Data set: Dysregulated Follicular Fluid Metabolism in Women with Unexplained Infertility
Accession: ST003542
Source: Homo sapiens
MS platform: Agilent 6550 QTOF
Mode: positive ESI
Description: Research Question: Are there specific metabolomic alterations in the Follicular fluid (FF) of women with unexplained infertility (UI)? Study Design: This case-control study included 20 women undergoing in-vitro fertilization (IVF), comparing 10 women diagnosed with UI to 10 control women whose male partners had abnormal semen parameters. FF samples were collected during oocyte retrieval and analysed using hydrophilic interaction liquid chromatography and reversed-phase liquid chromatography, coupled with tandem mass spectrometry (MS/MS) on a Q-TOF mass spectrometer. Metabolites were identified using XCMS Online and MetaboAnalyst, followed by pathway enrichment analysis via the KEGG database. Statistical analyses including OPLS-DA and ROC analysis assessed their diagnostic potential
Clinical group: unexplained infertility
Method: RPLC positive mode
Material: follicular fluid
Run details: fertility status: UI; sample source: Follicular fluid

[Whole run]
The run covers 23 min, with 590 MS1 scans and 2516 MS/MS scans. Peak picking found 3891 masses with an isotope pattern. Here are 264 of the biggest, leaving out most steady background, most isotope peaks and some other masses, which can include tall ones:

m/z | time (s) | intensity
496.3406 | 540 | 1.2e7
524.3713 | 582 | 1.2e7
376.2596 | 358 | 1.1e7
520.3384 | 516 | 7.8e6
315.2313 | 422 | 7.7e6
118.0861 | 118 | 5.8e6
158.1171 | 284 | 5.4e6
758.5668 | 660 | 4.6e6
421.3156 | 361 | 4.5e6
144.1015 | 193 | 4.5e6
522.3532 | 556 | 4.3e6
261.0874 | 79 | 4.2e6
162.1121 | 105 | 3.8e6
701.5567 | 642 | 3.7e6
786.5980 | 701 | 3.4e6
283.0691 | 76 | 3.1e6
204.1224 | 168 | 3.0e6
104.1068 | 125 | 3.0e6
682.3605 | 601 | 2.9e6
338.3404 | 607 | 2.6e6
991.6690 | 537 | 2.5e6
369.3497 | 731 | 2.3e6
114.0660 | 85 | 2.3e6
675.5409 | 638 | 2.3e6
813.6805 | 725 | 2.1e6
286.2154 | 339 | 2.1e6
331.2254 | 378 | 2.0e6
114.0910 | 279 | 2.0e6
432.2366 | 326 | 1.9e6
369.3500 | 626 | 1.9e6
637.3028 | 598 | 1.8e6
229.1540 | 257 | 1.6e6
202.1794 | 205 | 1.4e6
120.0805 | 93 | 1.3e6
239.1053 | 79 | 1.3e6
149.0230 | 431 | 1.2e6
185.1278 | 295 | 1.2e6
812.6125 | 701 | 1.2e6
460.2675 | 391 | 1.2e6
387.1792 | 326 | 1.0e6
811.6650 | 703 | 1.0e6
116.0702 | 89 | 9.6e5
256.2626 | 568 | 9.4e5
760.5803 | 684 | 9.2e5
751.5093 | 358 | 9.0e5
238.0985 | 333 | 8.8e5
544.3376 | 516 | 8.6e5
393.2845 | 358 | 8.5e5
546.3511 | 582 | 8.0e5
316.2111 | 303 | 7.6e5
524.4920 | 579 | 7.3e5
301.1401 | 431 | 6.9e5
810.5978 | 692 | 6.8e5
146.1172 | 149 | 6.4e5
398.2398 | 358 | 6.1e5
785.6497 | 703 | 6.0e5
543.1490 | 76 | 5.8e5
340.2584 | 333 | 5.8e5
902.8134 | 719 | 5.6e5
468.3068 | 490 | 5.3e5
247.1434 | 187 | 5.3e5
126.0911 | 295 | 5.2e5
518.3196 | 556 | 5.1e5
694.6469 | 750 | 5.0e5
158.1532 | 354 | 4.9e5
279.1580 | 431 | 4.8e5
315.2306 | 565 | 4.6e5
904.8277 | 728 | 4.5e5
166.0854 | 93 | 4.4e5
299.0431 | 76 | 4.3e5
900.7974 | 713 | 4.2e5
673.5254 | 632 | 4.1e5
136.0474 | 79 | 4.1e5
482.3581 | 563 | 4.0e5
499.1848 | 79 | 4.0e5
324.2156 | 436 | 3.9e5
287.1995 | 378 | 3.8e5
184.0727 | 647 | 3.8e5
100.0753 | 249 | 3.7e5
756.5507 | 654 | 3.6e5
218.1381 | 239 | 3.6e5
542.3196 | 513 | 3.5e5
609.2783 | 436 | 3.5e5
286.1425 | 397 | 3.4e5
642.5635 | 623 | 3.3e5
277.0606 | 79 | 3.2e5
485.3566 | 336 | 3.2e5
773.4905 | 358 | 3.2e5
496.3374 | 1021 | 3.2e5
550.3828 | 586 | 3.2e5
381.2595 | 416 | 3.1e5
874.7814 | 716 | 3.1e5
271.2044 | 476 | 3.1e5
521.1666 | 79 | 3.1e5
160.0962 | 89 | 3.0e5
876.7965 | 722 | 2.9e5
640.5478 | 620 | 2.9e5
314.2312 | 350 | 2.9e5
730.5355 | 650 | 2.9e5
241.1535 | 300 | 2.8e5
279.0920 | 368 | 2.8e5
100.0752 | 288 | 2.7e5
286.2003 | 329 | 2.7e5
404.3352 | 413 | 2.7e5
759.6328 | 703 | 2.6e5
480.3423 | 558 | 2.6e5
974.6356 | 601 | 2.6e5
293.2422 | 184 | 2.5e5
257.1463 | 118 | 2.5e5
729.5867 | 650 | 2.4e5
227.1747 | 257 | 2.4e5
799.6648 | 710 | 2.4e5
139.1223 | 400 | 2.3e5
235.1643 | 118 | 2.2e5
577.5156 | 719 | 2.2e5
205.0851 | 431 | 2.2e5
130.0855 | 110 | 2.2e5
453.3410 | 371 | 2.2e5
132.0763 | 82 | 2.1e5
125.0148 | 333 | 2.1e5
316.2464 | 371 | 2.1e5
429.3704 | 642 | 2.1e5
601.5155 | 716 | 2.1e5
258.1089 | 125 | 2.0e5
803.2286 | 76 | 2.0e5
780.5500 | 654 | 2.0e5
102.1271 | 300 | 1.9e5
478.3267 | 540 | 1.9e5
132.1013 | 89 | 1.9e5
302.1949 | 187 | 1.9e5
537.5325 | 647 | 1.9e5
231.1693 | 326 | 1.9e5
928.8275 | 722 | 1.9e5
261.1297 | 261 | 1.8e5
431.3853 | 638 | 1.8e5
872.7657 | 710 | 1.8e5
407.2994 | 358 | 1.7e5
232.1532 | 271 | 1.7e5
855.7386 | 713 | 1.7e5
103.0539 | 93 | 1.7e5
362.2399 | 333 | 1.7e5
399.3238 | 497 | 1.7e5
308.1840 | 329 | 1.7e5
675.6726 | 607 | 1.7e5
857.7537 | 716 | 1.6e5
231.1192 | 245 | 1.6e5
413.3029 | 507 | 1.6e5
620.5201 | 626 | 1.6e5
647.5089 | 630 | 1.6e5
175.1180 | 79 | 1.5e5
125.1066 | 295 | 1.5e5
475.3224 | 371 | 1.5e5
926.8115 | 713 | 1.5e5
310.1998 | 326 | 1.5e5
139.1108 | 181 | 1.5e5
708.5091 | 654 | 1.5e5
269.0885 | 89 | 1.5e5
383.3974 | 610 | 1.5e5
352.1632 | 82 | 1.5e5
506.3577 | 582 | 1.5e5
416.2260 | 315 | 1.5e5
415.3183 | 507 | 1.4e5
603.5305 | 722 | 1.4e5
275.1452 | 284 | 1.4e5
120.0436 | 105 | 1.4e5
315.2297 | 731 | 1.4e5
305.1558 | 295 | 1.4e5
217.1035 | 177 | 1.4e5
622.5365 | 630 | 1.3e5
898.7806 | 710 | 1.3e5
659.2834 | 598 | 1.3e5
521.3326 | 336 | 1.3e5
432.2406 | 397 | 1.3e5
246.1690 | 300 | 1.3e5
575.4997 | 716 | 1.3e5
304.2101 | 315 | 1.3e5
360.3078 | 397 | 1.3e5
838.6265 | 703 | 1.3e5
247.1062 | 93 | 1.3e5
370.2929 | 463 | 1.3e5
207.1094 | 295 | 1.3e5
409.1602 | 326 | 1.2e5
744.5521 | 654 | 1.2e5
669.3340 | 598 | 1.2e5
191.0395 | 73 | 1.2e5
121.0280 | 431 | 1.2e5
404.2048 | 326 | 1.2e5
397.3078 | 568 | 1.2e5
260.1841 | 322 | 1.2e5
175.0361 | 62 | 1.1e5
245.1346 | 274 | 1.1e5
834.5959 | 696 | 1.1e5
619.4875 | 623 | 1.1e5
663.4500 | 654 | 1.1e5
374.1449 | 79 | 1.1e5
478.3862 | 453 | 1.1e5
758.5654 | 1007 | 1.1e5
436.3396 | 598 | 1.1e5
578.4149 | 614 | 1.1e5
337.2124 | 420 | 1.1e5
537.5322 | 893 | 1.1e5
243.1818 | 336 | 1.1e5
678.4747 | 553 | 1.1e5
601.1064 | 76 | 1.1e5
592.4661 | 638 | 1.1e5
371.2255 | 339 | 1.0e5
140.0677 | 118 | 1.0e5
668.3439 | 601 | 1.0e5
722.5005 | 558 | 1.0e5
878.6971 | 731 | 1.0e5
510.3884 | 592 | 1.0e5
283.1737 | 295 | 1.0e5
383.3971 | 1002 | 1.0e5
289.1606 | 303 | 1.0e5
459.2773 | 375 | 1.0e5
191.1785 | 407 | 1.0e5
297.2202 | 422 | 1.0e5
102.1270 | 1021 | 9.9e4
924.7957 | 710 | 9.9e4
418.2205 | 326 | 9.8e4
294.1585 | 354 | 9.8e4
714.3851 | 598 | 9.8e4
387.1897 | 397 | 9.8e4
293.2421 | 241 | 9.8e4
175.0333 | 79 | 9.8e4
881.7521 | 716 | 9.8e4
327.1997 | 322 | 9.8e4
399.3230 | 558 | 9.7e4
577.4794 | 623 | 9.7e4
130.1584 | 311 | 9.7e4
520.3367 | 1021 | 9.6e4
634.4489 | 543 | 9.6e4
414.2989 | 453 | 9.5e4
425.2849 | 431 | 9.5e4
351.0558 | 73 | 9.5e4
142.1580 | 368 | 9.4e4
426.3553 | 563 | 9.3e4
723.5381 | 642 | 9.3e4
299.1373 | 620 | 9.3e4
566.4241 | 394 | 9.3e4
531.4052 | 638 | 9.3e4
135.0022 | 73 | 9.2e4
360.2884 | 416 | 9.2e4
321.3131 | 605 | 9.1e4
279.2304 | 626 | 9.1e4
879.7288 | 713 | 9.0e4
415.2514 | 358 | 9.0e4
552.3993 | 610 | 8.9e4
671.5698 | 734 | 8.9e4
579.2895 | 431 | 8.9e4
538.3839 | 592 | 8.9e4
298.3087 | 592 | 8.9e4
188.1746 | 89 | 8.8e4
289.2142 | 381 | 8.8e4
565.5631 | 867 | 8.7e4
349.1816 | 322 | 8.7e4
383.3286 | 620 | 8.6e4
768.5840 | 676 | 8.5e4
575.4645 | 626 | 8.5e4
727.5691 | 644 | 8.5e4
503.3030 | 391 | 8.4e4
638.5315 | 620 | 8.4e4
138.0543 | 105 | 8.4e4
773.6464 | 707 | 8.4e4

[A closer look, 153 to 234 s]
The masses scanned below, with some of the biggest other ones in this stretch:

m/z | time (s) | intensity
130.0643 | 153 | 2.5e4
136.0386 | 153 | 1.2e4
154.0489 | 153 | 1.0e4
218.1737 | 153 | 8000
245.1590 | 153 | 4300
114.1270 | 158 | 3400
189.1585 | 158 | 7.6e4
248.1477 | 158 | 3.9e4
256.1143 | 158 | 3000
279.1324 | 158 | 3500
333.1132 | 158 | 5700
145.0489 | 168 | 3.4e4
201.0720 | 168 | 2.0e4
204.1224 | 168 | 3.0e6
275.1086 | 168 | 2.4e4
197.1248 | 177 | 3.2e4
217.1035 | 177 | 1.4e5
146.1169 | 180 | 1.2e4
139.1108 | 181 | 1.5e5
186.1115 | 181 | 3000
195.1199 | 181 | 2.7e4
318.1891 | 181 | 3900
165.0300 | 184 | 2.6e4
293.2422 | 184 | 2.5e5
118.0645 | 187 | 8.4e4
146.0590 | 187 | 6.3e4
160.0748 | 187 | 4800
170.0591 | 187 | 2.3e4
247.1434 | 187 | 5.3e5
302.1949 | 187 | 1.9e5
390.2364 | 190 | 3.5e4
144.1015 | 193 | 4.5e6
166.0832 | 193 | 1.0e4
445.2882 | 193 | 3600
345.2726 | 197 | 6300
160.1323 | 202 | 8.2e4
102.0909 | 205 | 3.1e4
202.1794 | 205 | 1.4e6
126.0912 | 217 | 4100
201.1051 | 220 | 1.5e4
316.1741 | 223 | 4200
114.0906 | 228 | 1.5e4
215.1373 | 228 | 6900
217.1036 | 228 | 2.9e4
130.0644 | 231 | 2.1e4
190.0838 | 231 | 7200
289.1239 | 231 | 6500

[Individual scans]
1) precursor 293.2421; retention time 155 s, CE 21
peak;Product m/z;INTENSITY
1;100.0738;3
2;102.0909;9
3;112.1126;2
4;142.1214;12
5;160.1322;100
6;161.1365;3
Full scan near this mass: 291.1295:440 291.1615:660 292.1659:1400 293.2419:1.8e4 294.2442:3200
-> Tentatively Edetol, CC(O)CN(CCN(CC(C)O)CC(C)O)CC(C)O (C14H32N2O4, [M+H]+). Likely class: Organonitrogen compounds.
Annotated peaks: 102.0909 C5H12NO+ | 142.1214 C8H16NO+ | 160.1322 C8H18NO2+
Possible structures for C14H32N2O4 [M+H]+ (probability): Edetol, CC(O)CN(CCN(CC(C)O)CC(C)O)CC(C)O 53% | other 47%

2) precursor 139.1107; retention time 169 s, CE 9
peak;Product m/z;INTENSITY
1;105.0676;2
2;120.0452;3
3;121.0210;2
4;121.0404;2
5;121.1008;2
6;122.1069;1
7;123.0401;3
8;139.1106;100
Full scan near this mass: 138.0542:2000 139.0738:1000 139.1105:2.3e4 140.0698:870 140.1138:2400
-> C9H15O+; most likely C9H14O as [M+H]+. No structure assigned.

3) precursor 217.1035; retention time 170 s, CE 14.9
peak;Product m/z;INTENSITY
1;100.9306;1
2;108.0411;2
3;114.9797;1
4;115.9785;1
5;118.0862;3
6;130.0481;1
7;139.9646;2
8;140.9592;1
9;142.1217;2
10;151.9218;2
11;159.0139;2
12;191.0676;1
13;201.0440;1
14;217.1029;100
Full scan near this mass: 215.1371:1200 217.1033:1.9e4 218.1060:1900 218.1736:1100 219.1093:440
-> No confident match or formula.

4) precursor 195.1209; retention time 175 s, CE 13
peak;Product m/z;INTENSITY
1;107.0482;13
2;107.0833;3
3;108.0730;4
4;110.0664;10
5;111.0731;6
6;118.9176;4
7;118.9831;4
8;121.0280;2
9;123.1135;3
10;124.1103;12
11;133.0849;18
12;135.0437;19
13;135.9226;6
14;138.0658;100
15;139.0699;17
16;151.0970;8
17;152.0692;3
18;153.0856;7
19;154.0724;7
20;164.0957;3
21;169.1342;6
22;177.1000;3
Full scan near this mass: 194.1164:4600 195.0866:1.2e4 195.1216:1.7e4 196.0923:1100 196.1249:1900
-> Low-mass fragments fit 151.0970 C7H11N4+, 133.0849 C6H13O3+. Possible markers: 133.0849 (polyethylene glycol unit).

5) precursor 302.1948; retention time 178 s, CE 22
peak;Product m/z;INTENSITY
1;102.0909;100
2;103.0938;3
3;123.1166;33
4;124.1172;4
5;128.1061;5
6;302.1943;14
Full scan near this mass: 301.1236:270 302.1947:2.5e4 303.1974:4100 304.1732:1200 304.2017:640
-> C15H28NO5+; most likely C15H27NO5 as [M+H]+. No structure assigned.
Annotated peaks: 102.0909 C5H12NO+ | 123.1166 C9H15+ | 128.1061 C7H14NO+ | 302.1943 C15H28NO5+ precursor
Possible structures for C15H27NO5 [M+H]+ (probability): CC1(C)CC(OC(=O)CCC(=O)O)CC(C)(C)N1CCO 59% | CC1(C)CC(O)CC(C)(C)N1CCOC(=O)CCC(=O)O 5% | CCON1C(C)(C)CC(OC(=O)CCC(=O)O)CC1(C)C 4% | CC(O)N1C(C)(C)CC(OC(=O)CCC(=O)O)CC1(C)C 3% | other 29%

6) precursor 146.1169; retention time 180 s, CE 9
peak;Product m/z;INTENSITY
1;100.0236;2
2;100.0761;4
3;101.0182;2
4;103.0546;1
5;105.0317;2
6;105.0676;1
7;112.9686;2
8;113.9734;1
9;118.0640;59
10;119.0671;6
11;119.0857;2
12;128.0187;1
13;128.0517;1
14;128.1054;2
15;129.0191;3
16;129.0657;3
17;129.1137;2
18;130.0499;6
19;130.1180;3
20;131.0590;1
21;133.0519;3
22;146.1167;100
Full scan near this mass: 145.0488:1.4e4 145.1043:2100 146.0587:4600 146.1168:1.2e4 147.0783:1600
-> Tentative composition C7H16NO2+. This scan alone may not settle the call.

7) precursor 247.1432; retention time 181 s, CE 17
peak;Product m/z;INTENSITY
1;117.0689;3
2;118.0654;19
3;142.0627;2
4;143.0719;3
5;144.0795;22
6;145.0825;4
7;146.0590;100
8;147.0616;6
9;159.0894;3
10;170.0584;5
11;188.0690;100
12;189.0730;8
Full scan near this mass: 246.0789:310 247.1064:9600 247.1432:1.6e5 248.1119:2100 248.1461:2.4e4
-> Ion formula C14H19N2O2+; adduct and structure open. Likely class: Carboxylic acids and derivatives.
Annotated peaks: 118.0654 C8H8N+ | 144.0795 C10H10N+ | 146.0590 C9H8NO+ | 170.0584 C11H8NO+ | 188.0690 C11H10NO2+ (loss of C3H9N)

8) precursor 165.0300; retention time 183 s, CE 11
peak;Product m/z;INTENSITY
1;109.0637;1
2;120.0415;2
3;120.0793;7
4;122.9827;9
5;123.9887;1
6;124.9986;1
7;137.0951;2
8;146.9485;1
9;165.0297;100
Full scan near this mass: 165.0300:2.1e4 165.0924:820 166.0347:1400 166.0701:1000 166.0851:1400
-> Neutral losses: C3H6 to 122.9827.

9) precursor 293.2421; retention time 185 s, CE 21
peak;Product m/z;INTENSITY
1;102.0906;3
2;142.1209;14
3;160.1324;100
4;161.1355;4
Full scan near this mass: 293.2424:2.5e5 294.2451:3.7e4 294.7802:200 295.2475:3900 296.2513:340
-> Tentatively Edetol, CC(O)CN(CCN(CC(C)O)CC(C)O)CC(C)O (C14H32N2O4, [M+H]+). Likely class: Organonitrogen compounds.
Annotated peaks: 142.1209 C8H16NO+ | 160.1324 C8H18NO2+
Possible structures for C14H32N2O4 [M+H]+ (probability): Edetol, CC(O)CN(CCN(CC(C)O)CC(C)O)CC(C)O 53% | other 47%

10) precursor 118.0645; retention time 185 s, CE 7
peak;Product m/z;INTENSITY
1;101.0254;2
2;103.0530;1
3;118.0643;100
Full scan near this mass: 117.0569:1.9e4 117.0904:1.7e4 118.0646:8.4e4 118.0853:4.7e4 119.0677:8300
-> Ion formula C8H8N+; adduct and structure open. Possibly formed in the source.

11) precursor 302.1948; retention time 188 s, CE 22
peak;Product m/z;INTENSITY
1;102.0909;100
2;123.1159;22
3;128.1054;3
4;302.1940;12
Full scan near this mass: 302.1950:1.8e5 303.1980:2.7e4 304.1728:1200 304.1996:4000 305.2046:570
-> C15H28NO5+; most likely C15H27NO5 as [M+H]+. No structure assigned.
Annotated peaks: 102.0909 C5H12NO+ | 123.1159 C9H15+ | 302.1940 C15H28NO5+ precursor
Possible structures for C15H27NO5 [M+H]+ (probability): CC1(C)CC(OC(=O)CCC(=O)O)CC(C)(C)N1CCO 59% | CC1(C)CC(O)CC(C)(C)N1CCOC(=O)CCC(=O)O 5% | CCON1C(C)(C)CC(OC(=O)CCC(=O)O)CC1(C)C 4% | CC(O)N1C(C)(C)CC(OC(=O)CCC(=O)O)CC1(C)C 3% | other 29%

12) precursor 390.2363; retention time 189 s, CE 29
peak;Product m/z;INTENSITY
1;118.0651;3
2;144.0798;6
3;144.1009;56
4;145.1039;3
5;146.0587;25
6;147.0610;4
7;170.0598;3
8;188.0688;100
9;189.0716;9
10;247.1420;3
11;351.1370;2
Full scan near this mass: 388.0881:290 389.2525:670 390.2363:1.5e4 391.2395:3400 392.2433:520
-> Low-mass fragments fit 144.1009 C7H14NO2+, 144.0798 C10H10N+.

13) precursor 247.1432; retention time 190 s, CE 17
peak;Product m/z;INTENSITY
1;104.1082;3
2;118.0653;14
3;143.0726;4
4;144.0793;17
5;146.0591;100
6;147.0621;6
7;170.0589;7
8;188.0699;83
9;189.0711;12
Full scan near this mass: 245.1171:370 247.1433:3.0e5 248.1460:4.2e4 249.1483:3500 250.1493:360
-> Ion formula C14H19N2O2+; adduct and structure open. Likely class: Carboxylic acids and derivatives.
Annotated peaks: 118.0653 C8H8N+ | 144.0793 C10H10N+ | 146.0591 C9H8NO+ | 170.0589 C11H8NO+ | 188.0699 C11H10NO2+ (loss of C3H9N)

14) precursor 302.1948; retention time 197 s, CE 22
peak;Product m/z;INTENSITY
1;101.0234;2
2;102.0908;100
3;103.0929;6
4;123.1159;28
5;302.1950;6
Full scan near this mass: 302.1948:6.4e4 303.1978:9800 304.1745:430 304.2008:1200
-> C15H28NO5+; most likely C15H27NO5 as [M+H]+. No structure assigned.
Annotated peaks: 102.0908 C5H12NO+ | 123.1159 C9H15+ | 302.1950 C15H28NO5+ precursor
Possible structures for C15H27NO5 [M+H]+ (probability): CC1(C)CC(OC(=O)CCC(=O)O)CC(C)(C)N1CCO 58% | CC1(C)CC(O)CC(C)(C)N1CCOC(=O)CCC(=O)O 5% | CCON1C(C)(C)CC(OC(=O)CCC(=O)O)CC1(C)C 4% | CC(O)N1C(C)(C)CC(OC(=O)CCC(=O)O)CC1(C)C 3% | other 30%

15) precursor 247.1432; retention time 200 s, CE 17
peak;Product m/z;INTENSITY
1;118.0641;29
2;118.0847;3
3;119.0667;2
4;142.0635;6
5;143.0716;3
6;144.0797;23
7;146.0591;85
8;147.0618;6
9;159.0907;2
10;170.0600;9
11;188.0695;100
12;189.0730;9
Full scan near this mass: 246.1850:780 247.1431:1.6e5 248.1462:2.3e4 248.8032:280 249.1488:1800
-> Ion formula C14H19N2O2+; adduct and structure open. Likely class: Carboxylic acids and derivatives.
Annotated peaks: 118.0641 C8H8N+ | 142.0635 C10H8N+ | 144.0797 C10H10N+ | 146.0591 C9H8NO+ | 188.0695 C11H10NO2+ (loss of C3H9N)

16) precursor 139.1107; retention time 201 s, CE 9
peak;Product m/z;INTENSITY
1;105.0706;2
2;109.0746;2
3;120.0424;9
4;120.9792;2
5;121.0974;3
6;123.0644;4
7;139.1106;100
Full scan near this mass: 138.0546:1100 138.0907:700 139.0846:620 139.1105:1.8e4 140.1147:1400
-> Tentative composition C9H15O+. This scan alone may not settle the call.

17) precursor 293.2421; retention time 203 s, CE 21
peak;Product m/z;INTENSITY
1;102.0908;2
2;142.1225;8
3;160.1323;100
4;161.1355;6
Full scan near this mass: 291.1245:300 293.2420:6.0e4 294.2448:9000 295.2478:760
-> Tentatively Edetol, CC(O)CN(CCN(CC(C)O)CC(C)O)CC(C)O (C14H32N2O4, [M+H]+). Likely class: Organonitrogen compounds.
Annotated peaks: 142.1225 C8H16NO+ | 160.1323 C8H18NO2+
Possible structures for C14H32N2O4 [M+H]+ (probability): Edetol, CC(O)CN(CCN(CC(C)O)CC(C)O)CC(C)O 53% | other 47%

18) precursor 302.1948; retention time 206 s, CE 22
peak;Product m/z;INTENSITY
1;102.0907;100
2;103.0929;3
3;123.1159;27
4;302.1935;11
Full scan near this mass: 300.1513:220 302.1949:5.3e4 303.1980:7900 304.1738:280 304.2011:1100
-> [M+H]+ of C15H27NO5; a weak lead is CC1(C)CC(OC(=O)CCC(=O)O)CC(C)(C)N1CCO or something close to it.
Annotated peaks: 102.0907 C5H12NO+ | 123.1159 C9H15+ | 302.1935 C15H28NO5+ precursor
Possible structures for C15H27NO5 [M+H]+ (probability): CC1(C)CC(OC(=O)CCC(=O)O)CC(C)(C)N1CCO 45% | CCON1C(C)(C)CC(OC(=O)CCC(=O)O)CC1(C)C 10% | CC(O)N1C(C)(C)CC(OC(=O)CCC(=O)O)CC1(C)C 5% | other 40%

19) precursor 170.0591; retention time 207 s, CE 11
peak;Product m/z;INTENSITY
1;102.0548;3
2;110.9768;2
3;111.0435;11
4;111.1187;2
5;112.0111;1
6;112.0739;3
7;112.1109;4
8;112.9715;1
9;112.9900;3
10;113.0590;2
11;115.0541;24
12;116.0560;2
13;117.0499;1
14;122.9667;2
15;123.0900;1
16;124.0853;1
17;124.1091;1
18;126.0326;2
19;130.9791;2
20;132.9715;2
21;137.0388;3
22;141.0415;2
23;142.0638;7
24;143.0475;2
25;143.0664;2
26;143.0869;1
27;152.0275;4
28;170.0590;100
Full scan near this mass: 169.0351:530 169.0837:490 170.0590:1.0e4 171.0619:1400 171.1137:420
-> Tentative composition C11H8NO+.
Annotated peaks: 115.0541 C9H7+ (loss of C2HNO) | 142.0638 C10H8N+ (loss of CO) | 143.0475 C10H7O+ (loss of HCN) | 170.0590 C11H8NO+ precursor

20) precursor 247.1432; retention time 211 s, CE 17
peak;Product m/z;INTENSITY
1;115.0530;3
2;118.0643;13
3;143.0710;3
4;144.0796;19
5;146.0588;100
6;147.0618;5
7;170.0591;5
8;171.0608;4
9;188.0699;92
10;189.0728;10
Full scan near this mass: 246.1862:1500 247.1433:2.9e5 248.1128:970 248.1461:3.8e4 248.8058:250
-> Ion formula C14H19N2O2+; adduct and structure open. Likely class: Carboxylic acids and derivatives.
Annotated peaks: 118.0643 C8H8N+ | 144.0796 C10H10N+ | 146.0588 C9H8NO+ | 170.0591 C11H8NO+ | 188.0699 C11H10NO2+ (loss of C3H9N)

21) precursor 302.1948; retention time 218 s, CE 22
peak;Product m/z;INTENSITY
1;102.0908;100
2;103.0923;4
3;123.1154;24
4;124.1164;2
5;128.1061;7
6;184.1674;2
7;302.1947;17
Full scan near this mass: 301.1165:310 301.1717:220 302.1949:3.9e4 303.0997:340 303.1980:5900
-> C15H28NO5+; most likely C15H27NO5 as [M+H]+. No structure assigned.
Annotated peaks: 102.0908 C5H12NO+ | 123.1154 C9H15+ | 128.1061 C7H14NO+ | 302.1947 C15H28NO5+ precursor
Possible structures for C15H27NO5 [M+H]+ (probability): CC1(C)CC(OC(=O)CCC(=O)O)CC(C)(C)N1CCO 59% | CC1(C)CC(O)CC(C)(C)N1CCOC(=O)CCC(=O)O 5% | CCON1C(C)(C)CC(OC(=O)CCC(=O)O)CC1(C)C 4% | CC(O)N1C(C)(C)CC(OC(=O)CCC(=O)O)CC1(C)C 3% | other 29%

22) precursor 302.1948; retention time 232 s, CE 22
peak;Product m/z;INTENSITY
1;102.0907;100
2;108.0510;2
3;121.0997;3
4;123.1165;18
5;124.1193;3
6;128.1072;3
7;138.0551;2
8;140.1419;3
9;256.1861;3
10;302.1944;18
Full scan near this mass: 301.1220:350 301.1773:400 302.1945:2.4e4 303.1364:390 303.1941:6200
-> C15H28NO5+; most likely C15H27NO5 as [M+H]+. No structure assigned.
Annotated peaks: 102.0907 C5H12NO+ | 123.1165 C9H15+ | 302.1944 C15H28NO5+ precursor
Possible structures for C15H27NO5 [M+H]+ (probability): CC1(C)CC(OC(=O)CCC(=O)O)CC(C)(C)N1CCO 57% | CC1(C)CC(O)CC(C)(C)N1CCOC(=O)CCC(=O)O 5% | CCON1C(C)(C)CC(OC(=O)CCC(=O)O)CC1(C)C 4% | CC(O)N1C(C)(C)CC(OC(=O)CCC(=O)O)CC1(C)C 3% | other 31%

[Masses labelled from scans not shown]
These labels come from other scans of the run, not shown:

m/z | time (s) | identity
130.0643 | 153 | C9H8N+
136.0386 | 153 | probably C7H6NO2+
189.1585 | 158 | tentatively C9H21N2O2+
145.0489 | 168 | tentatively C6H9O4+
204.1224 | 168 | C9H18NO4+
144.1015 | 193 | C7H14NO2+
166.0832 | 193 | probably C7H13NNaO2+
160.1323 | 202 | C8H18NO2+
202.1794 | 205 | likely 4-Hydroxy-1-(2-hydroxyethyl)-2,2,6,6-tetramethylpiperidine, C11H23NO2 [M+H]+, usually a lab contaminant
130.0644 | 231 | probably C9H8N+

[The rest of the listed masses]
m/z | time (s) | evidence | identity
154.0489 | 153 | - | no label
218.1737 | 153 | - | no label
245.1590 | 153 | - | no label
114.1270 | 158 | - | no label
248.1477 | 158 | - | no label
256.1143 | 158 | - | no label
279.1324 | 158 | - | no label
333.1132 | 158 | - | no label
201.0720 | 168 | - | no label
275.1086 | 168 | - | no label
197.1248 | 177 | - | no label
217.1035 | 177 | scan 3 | no label
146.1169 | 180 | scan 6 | tentatively C7H16NO2+
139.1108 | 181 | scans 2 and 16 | probably C9H14O [M+H]+
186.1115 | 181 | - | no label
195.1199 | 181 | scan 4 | no label
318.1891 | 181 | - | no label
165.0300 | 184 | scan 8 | no label
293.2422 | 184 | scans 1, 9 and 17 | tentatively Edetol, C14H32N2O4 [M+H]+, usually a lab contaminant
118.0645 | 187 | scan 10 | probably C8H8N+
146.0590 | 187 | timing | probably an in-source fragment of the molecule that gives 247.1434 (C14H19N2O2+)
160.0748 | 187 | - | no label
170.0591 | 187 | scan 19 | tentatively C11H8NO+
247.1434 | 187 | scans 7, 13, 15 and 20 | C14H19N2O2+
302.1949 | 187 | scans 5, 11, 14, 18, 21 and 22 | tentatively CC1(C)CC(OC(=O)CCC(=O)O)CC(C)(C)N1CCO or an isomer, C15H27NO5 [M+H]+, usually a lab contaminant
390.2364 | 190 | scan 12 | no label
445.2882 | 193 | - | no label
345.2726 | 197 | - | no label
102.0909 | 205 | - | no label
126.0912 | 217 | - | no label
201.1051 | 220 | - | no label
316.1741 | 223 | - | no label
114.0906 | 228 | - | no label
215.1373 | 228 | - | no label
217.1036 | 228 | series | likely a PEG-type polymer or detergent, in a series with steps of C2H4O
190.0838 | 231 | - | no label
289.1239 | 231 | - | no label